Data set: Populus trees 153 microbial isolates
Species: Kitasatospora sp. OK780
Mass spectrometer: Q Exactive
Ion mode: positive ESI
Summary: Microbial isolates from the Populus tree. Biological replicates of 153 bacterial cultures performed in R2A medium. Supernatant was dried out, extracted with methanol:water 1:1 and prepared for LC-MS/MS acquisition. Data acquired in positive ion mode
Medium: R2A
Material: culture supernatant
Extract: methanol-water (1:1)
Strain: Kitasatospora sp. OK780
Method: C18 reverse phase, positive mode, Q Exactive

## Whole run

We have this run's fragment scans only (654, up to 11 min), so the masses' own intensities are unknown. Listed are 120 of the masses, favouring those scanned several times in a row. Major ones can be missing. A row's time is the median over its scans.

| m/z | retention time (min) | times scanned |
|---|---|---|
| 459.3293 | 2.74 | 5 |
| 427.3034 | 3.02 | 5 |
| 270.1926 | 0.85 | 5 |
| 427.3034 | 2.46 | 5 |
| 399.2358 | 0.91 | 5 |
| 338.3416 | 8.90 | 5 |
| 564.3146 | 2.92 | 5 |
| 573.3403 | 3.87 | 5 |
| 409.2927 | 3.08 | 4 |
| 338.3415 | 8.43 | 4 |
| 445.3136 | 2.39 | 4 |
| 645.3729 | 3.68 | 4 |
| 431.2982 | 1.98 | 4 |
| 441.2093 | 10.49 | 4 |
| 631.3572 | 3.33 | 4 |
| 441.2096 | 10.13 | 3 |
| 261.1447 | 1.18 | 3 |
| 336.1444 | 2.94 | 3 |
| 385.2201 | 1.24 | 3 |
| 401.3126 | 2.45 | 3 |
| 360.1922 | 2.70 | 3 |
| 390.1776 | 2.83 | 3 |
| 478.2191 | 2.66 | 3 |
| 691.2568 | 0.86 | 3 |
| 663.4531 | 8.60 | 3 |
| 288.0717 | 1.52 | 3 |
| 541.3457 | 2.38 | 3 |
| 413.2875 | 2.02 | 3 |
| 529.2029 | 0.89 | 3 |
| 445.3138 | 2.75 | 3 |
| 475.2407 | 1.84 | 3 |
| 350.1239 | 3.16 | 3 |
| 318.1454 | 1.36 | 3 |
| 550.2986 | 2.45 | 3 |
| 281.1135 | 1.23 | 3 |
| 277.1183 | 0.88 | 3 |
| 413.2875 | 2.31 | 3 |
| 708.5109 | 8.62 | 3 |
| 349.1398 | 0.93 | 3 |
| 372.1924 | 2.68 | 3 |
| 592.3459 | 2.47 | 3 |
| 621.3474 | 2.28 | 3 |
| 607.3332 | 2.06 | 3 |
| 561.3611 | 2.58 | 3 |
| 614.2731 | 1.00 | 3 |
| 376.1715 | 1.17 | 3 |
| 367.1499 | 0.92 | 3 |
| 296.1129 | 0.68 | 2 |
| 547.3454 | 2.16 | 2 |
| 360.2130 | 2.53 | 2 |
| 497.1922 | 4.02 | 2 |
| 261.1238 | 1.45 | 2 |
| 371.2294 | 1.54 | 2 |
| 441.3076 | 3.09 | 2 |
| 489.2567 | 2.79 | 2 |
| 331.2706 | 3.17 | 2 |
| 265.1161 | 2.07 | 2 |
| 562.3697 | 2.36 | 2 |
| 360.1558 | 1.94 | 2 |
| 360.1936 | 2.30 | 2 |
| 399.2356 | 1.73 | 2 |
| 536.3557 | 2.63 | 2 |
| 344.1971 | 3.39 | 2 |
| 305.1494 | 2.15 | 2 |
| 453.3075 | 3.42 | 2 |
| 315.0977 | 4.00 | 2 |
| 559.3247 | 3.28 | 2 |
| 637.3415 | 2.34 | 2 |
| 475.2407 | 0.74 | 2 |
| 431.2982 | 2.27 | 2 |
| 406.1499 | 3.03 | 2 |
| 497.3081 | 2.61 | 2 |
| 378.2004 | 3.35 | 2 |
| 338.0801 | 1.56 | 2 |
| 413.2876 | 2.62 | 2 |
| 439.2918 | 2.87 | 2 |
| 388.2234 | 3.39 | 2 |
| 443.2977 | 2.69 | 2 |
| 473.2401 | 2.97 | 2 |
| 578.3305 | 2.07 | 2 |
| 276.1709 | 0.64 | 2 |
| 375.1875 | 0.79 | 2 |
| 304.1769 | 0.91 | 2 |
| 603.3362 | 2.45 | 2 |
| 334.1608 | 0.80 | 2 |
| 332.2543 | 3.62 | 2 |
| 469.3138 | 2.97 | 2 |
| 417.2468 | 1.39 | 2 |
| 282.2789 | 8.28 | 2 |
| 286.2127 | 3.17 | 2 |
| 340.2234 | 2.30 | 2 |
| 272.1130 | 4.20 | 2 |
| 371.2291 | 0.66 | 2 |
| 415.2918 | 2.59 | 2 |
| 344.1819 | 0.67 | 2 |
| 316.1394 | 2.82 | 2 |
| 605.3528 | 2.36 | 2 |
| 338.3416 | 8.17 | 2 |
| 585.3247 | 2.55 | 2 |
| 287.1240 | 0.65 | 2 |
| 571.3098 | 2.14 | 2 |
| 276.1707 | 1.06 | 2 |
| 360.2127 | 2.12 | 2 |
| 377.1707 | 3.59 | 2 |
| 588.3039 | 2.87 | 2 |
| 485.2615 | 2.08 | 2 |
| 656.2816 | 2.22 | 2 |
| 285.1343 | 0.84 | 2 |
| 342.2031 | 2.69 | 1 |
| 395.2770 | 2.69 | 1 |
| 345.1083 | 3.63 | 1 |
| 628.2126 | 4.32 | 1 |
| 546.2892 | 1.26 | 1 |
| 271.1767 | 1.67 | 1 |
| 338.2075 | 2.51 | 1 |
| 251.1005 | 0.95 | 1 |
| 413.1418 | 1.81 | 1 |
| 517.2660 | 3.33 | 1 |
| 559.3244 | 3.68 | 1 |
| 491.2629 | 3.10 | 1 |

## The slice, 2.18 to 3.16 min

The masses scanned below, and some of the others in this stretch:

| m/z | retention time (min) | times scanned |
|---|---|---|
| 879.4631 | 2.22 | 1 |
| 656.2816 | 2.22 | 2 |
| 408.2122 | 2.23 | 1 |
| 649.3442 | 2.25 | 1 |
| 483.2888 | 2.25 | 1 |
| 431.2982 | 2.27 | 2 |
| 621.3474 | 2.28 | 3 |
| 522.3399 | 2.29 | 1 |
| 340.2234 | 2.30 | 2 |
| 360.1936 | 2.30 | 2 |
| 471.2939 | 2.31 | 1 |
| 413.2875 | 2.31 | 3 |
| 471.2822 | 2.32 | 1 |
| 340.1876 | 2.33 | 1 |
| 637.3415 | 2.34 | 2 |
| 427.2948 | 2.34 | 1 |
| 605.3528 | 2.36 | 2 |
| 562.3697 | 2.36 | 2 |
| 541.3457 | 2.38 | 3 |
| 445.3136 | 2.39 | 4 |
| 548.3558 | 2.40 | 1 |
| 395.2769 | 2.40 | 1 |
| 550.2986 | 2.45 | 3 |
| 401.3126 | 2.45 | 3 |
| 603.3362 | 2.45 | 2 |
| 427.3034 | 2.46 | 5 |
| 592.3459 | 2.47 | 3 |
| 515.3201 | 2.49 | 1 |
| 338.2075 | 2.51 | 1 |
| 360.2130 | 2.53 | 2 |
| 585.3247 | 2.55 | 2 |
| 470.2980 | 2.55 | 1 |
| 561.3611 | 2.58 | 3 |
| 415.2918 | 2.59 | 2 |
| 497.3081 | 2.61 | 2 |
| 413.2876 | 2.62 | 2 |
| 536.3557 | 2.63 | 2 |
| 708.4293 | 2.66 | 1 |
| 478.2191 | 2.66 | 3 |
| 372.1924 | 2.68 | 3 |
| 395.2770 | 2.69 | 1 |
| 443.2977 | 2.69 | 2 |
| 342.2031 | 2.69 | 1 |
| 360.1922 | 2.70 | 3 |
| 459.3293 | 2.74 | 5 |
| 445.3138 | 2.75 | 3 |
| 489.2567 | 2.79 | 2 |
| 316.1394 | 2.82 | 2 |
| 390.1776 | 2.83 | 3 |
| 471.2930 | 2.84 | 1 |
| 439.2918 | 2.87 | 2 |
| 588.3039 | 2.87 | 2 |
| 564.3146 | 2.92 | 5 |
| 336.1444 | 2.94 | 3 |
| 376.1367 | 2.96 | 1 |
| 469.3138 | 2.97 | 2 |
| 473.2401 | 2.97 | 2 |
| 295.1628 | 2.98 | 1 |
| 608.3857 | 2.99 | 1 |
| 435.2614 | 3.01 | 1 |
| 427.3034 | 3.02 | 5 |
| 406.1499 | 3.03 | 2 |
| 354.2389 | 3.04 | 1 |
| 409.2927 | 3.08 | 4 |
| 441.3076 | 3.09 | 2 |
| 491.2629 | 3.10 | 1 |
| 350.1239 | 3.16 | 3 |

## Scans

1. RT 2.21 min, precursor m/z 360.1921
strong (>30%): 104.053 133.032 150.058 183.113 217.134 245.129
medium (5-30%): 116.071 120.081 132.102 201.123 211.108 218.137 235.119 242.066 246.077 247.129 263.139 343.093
Ion C19H26N3O4+, likely [M+H]+ of C19H25N3O4; structure open. Likely class: Polypeptides. A better scan would help confirm this.
Candidates for C19H25N3O4 [M+H]+, with the chance of each: 0.36 Pro-Phe-Pro, O=C(NC(Cc1ccccc1)C(=O)N1CCCC1C(=O)O)C1CCCN1 | 0.64 not listed
Fragment ions: 116.071 C5H10NO2+ | 132.102 C6H14NO2+ | 183.113 C9H15N2O2+ | 201.123 C9H17N2O3+ | 211.108 C10H15N2O3+ | 217.134 C13H17N2O+ | 245.129 C14H17N2O2+ | 246.077 C13H12NO4+ | 263.139 C14H19N2O3+

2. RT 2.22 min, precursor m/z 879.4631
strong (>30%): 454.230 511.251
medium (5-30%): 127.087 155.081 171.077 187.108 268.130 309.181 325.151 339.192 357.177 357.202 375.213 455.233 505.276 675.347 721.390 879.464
Fragments with one fitting formula: 171.077 C7H11N2O3+, 155.081 C7H11N2O2+, 127.087 C6H11N2O+. No confident formula. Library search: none.

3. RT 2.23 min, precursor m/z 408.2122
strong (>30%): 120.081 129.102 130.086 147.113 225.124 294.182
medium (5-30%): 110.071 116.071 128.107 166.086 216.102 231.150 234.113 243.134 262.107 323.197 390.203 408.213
Ion C20H30N3O6+, likely [M+H]+ of C20H29N3O6; structure open.
Fragment ions: 110.071 C5H8N3+ | 116.071 C5H10NO2+ | 128.107 C7H14NO+ | 130.086 C6H12NO2+ | 147.113 C6H15N2O2+ | 166.086 C9H12NO2+ | 216.102 C13H14NO2+ | 225.124 C11H17N2O3+ | 231.150 C14H19N2O+ | 234.113 C13H16NO3+ | 243.134 C11H19N2O4+ | 262.107 C14H16NO4+ | 294.182 C15H24N3O3+ | 323.197 C17H27N2O4+ | 390.203 C20H28N3O5+ | 408.213 C20H30N3O6+ (precursor)

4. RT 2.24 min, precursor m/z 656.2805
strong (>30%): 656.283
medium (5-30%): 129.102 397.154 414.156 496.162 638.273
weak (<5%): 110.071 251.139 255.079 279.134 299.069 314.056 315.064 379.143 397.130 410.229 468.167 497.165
Ranked ion formulas (unconfirmed): C34H41ClF2N5O4+, score 0.85; C33H42N3O11+, score 0.13. Top candidate: [M+H]+ of C34H40ClF2N5O4. Assuming C34H41ClF2N5O4+: fragment formulas: 638.273 C34H39ClF2N5O3+, 379.143 C19H24ClN2O4+, 315.064 C15H12ClN4O2+, 299.069 C15H12ClN4O+, 279.134 C14H19N2O4+, 110.071 C5H8N3+. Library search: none.

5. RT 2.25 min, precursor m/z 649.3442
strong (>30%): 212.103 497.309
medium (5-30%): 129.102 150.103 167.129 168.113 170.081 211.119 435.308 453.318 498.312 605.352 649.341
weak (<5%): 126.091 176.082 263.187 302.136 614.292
Fragments with one fitting formula: 170.081 C8H12NO3+, 168.113 C8H14N3O+, 167.129 C8H15N4+, 150.103 C8H12N3+. No confident formula. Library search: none.

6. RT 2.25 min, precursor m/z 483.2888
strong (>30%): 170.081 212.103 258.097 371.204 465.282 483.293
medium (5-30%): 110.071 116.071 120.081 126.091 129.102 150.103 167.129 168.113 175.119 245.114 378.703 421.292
Fragments with one fitting formula: 170.081 C8H12NO3+, 168.113 C8H14N3O+, 167.129 C8H15N4+, 150.103 C8H12N3+, 126.091 C7H12NO+, 116.071 C5H10NO2+, 110.071 C5H8N3+. No confident formula. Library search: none.

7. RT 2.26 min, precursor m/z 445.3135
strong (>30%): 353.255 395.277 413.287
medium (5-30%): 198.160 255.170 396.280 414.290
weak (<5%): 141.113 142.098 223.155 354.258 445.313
Neutral losses: CH4O to 413.287. Ranked ion formulas (unconfirmed): C22H46NaO7+, score 0.19. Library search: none.

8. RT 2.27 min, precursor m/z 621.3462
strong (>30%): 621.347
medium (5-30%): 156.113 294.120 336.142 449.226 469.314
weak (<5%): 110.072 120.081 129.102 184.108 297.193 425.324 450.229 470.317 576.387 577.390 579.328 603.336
Fragments with one fitting formula: 156.113 C7H14N3O+, 110.072 C5H8N3+. Ranked ion formulas (unconfirmed): C35H49N4O4S+, score 0.17. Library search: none.

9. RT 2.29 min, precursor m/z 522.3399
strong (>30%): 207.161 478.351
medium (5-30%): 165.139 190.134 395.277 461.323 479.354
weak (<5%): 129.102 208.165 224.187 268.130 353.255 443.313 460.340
Neutral losses: CO2 to 478.351. Fragments with one fitting formula: 165.139 C10H17N2+. No confident formula. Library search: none.

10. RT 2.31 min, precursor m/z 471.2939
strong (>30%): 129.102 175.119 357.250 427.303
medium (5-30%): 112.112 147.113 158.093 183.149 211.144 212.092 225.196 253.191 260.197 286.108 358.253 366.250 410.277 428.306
Neutral losses: CO2 to 427.303. Fragments with one fitting formula: 158.093 C6H12N3O2+, 147.113 C6H15N2O2+, 112.112 C7H14N+. No confident formula. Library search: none.

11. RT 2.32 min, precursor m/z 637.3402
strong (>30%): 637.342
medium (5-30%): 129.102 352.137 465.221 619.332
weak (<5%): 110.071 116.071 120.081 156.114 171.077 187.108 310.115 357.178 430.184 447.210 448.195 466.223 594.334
Neutral losses: HNCO to 594.334. Fragments with one fitting formula: 171.077 C7H11N2O3+, 156.114 C7H14N3O+, 116.071 C5H10NO2+, 110.071 C5H8N3+. No confident formula. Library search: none.

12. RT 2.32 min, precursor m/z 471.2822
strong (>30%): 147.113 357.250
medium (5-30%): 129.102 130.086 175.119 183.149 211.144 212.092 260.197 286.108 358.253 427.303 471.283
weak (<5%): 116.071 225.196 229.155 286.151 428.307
Ion C22H39N4O7+, likely [M+H]+ of C22H38N4O7; structure open.
Fragment ions: 130.086 C6H12NO2+ | 147.113 C6H15N2O2+ | 175.119 C6H15N4O2+ | 183.149 C10H19N2O+ | 211.144 C11H19N2O2+ | 212.092 C10H14NO4+ | 225.196 C13H25N2O+ | 229.155 C11H21N2O3+ | 260.197 C12H26N3O3+ | 357.250 C17H33N4O4+ | 471.283 C22H39N4O7+ (precursor)

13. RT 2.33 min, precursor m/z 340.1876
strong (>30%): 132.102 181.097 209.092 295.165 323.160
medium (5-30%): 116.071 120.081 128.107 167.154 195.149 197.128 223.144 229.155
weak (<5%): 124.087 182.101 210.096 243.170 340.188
Ion C16H26N3O5+, likely [M+H]+ of C16H25N3O5; structure open.
Candidates for C16H25N3O5 [M+H]+, with the chance of each: 0.07 CCC(C)C(NC(=O)C1CCCN1C(=O)C1CCC(=O)N1)C(=O)O (in silico) | 0.04 CC(C)CC(NC(=O)C1CCCN1C(=O)C1CCC(=O)N1)C(=O)O (in silico) | 0.89 not listed
Fragment ions: 116.071 C5H10NO2+ | 124.087 C6H10N3+ | 128.107 C7H14NO+ | 132.102 C6H14NO2+ | 167.154 C10H19N2+ | 181.097 C9H13N2O2+ | 195.149 C11H19N2O+ | 197.128 C10H17N2O2+ | 209.092 C10H13N2O3+ | 223.144 C12H19N2O2+ | 229.155 C11H21N2O3+ | 243.170 C12H23N2O3+ | 295.165 C15H23N2O4+ | 323.160 C16H23N2O5+ | 340.188 C16H26N3O5+ (precursor)

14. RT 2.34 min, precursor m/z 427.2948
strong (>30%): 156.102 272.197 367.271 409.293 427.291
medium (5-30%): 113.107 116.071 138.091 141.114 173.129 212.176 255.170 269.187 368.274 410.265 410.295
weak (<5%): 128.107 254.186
Fragments with one fitting formula: 173.129 C8H17N2O2+, 156.102 C8H14NO2+, 141.114 C6H13N4+, 138.091 C8H12NO+, 116.071 C5H10NO2+, 113.107 C6H13N2+. No confident formula. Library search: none.

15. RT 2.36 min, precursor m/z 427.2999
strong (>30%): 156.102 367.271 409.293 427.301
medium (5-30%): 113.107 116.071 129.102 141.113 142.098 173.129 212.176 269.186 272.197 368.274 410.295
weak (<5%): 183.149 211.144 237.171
Fragments with one fitting formula: 173.129 C8H17N2O2+, 156.102 C8H14NO2+, 142.098 C6H12N3O+, 141.113 C6H13N4+, 116.071 C5H10NO2+, 113.107 C6H13N2+. No confident formula. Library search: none.

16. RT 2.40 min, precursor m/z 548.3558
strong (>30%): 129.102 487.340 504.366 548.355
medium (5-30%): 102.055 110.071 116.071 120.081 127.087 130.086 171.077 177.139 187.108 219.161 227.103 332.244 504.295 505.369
Neutral losses: CO2 to 504.366. Fragments with one fitting formula: 171.077 C7H11N2O3+, 130.086 C6H12NO2+, 127.087 C6H11N2O+, 116.071 C5H10NO2+, 110.071 C5H8N3+, 102.055 C4H8NO2+. No confident formula. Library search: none.

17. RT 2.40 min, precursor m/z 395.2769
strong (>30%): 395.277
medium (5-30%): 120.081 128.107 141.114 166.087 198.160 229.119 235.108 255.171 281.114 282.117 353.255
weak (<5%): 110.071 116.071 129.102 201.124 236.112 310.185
Composition C19H35N6O3+; not identified further. Another ion of the same compound would help confirm this.
Fragment ions: 110.071 C5H8N3+ | 116.071 C5H10NO2+ | 128.107 C7H14NO+ | 141.114 C6H13N4+ | 166.087 C9H12NO2+ | 198.160 C10H20N3O+ | 201.124 C9H17N2O3+ | 235.108 C12H15N2O3+ | 255.171 C13H23N2O3+ | 353.255 C18H33N4O3+ | 395.277 C19H35N6O3+ (precursor)

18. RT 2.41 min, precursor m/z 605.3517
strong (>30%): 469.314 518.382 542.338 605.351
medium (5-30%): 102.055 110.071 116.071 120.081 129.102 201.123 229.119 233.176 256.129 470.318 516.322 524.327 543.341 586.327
Ion formula probably C26H49N6O10+. A better scan would help confirm this.

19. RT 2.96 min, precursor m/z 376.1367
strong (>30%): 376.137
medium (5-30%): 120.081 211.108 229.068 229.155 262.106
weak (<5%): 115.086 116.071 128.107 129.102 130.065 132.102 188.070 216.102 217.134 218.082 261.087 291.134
Ion C17H23NNaO7+, likely [M+Na]+ of C17H23NO7; structure open. Likely class: Carboxylic acids and derivatives. A better scan would help confirm this.
Fragment ions: 116.071 C5H10NO2+ | 128.107 C7H14NO+ | 130.065 C9H8N+ | 132.102 C6H14NO2+ | 188.070 C11H10NO2+ | 216.102 C13H14NO2+ | 218.082 C12H12NO3+ | 229.068 C8H14NaO6+ | 262.106 C12H17NNaO4+ | 376.137 C17H23NNaO7+ (precursor)

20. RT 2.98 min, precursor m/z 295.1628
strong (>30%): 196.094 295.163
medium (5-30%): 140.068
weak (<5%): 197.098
Ion formula probably C13H24N2NaO4+.
Fragment ions: 140.068 C5H11NNaO2+ | 196.094 C8H15NNaO3+ | 295.163 C13H24N2NaO4+ (precursor)

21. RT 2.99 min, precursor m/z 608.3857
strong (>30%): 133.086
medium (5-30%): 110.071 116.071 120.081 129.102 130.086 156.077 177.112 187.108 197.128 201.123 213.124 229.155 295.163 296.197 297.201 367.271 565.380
Likely HO-PEG13-OH, OCCOCCOCCOCCOCCOCCOCCOCCOCCOCCOCCOCCOCCO (C26H54O14, [M+NH4]+). A better scan would help confirm this.
Candidates for C26H54O14 [M+NH4]+, with the chance of each: 0.78 HO-PEG13-OH, OCCOCCOCCOCCOCCOCCOCCOCCOCCOCCOCCOCCOCCO | 0.22 not listed
Fragment ions: 133.086 C6H13O3+ (piece *CCOCCOCCO) | 177.112 C8H17O4+ (piece *CCOCCOCCOCCO) | 367.271 C18H39O7+

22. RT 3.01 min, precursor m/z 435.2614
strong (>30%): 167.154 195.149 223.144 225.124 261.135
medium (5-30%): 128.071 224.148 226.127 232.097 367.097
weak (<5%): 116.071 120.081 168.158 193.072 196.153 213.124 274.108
Ion C22H35N4O5+, likely [M+H]+ of C22H34N4O5; structure open.
Fragment ions: 128.071 C6H10NO2+ | 167.154 C10H19N2+ | 193.072 C8H9N4O2+ | 195.149 C11H19N2O+ | 223.144 C12H19N2O2+ | 225.124 C11H17N2O3+ | 232.097 C13H14NO3+ | 261.135 C13H17N4O2+ | 274.108 C15H16NO4+

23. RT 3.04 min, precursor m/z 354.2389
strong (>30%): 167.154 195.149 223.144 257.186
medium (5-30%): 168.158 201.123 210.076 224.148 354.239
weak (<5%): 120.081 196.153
Ion C18H32N3O4+, likely [M+H]+ of C18H31N3O4; structure open.
Fragment ions: 167.154 C10H19N2+ | 195.149 C11H19N2O+ | 201.123 C9H17N2O3+ | 210.076 C10H12NO4+ | 223.144 C12H19N2O2+ | 257.186 C13H25N2O3+ | 354.239 C18H32N3O4+ (precursor)

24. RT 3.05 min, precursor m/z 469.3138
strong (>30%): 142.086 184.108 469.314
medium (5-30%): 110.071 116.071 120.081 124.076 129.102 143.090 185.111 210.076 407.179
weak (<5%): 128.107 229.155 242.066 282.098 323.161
Fragments with one fitting formula: 142.086 C7H12NO2+, 124.076 C7H10NO+, 116.071 C5H10NO2+, 110.071 C5H8N3+. No confident formula. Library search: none.

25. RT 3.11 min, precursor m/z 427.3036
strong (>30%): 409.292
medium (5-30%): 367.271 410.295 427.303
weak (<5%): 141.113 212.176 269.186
Tentative: leupeptin (C20H38N6O4, [M+H]+), CC(=O)NC(CC(C)C)C(=O)NC(CC(C)C)C(=O)NC(C=O)CCCN=C(N)N, or a close isomer.
Fragment ions: 141.113 C6H13N4+ | 212.176 C11H22N3O+ | 269.186 C14H25N2O3+ | 367.271 C19H35N4O3+ | 409.292 C20H37N6O3+ | 427.303 C20H39N6O4+ (precursor)

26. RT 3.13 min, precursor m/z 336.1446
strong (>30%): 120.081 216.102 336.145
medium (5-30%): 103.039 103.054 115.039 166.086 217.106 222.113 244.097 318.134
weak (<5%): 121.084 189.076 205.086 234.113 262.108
Composition C17H22NO6+; not identified further.
Fragment ions: 103.039 C4H7O3+ | 103.054 C8H7+ | 115.039 C5H7O3+ | 166.086 C9H12NO2+ | 189.076 C8H13O5+ | 216.102 C13H14NO2+ | 222.113 C12H16NO3+ | 234.113 C13H16NO3+ | 244.097 C14H14NO3+ | 318.134 C17H20NO5+ | 336.145 C17H22NO6+ (precursor)

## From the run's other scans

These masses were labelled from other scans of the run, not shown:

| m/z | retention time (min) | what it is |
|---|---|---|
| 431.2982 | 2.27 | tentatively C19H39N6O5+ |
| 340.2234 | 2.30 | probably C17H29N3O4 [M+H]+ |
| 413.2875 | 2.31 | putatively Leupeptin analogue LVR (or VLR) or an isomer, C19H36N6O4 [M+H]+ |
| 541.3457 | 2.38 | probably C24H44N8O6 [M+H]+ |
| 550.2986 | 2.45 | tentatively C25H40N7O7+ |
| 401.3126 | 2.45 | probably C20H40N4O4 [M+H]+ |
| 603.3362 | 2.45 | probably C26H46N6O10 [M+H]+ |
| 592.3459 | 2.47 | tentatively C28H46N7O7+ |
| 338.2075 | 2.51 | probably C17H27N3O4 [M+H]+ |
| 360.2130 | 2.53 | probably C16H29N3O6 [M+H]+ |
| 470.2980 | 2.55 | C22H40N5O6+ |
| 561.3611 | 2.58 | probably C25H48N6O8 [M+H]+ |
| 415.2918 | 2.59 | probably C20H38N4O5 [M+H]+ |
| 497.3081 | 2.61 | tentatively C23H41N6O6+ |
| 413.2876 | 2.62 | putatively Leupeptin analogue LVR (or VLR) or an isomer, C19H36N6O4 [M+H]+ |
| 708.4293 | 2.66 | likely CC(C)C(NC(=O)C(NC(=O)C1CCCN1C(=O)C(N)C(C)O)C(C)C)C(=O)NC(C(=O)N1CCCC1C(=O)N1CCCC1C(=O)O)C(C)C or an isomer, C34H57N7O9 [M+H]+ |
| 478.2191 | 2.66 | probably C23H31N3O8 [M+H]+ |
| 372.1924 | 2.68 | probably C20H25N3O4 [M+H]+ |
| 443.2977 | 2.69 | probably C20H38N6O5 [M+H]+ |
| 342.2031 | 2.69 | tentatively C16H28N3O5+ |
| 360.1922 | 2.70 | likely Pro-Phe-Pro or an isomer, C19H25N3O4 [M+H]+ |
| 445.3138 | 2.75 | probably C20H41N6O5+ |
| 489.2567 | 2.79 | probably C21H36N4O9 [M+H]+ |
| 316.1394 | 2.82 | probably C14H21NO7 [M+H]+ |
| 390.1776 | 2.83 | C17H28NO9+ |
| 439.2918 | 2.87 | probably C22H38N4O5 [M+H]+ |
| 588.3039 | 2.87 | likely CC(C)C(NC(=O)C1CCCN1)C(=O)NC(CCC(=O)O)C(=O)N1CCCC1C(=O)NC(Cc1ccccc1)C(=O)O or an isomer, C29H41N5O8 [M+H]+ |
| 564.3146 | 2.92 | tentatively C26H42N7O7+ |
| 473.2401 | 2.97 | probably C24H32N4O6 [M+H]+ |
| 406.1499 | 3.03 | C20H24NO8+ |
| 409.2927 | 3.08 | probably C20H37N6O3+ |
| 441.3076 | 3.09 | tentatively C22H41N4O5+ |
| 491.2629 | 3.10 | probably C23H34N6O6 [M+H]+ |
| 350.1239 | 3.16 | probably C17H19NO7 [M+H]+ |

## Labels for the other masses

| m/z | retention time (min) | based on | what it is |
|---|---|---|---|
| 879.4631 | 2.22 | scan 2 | unlabelled |
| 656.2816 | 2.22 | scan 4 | unlabelled |
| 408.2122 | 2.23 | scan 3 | probably C20H29N3O6 [M+H]+ |
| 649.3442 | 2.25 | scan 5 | unlabelled |
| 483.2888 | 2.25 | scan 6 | unlabelled |
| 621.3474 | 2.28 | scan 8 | unlabelled |
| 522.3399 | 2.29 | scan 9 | unlabelled |
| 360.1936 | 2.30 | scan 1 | probably C19H25N3O4 [M+H]+ |
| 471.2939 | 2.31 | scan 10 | unlabelled |
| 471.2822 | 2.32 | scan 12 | probably C22H38N4O7 [M+H]+ |
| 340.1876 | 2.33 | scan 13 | probably C16H25N3O5 [M+H]+ |
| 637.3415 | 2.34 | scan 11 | unlabelled |
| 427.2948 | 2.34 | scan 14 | unlabelled |
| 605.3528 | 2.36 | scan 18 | tentatively C26H49N6O10+ |
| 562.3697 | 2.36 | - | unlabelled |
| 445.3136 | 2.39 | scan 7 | unlabelled |
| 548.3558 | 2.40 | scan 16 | unlabelled |
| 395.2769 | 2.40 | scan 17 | probably C19H35N6O3+ |
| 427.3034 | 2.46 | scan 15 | unlabelled |
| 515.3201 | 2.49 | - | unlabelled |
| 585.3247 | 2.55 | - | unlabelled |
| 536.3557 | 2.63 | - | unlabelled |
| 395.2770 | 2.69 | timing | probably [M+H-H2O]+ of the molecule that gives 413.2876 (putatively Leupeptin analogue LVR (or VLR) or an isomer) |
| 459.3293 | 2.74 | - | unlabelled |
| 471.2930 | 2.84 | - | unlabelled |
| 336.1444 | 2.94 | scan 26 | C17H22NO6+ |
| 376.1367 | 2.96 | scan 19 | probably C17H23NO7 [M+Na]+ |
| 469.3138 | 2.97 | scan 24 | unlabelled |
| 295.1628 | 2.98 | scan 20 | tentatively C13H24N2NaO4+ |
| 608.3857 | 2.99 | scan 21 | likely HO-PEG13-OH, C26H54O14 [M+NH4]+, usually a lab contaminant |
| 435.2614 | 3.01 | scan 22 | probably C22H34N4O5 [M+H]+ |
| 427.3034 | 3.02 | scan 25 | tentatively leupeptin or an isomer, C20H38N6O4 [M+H]+ |
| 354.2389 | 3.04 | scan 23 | probably C18H31N3O4 [M+H]+ |

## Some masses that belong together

- At 2.62 min, 2 masses probably come from one molecule, putatively Leupeptin analogue LVR (or VLR) or an isomer (C19H36N6O4): 413.2876 [M+H]+ and 395.2770 [M+H-H2O]+.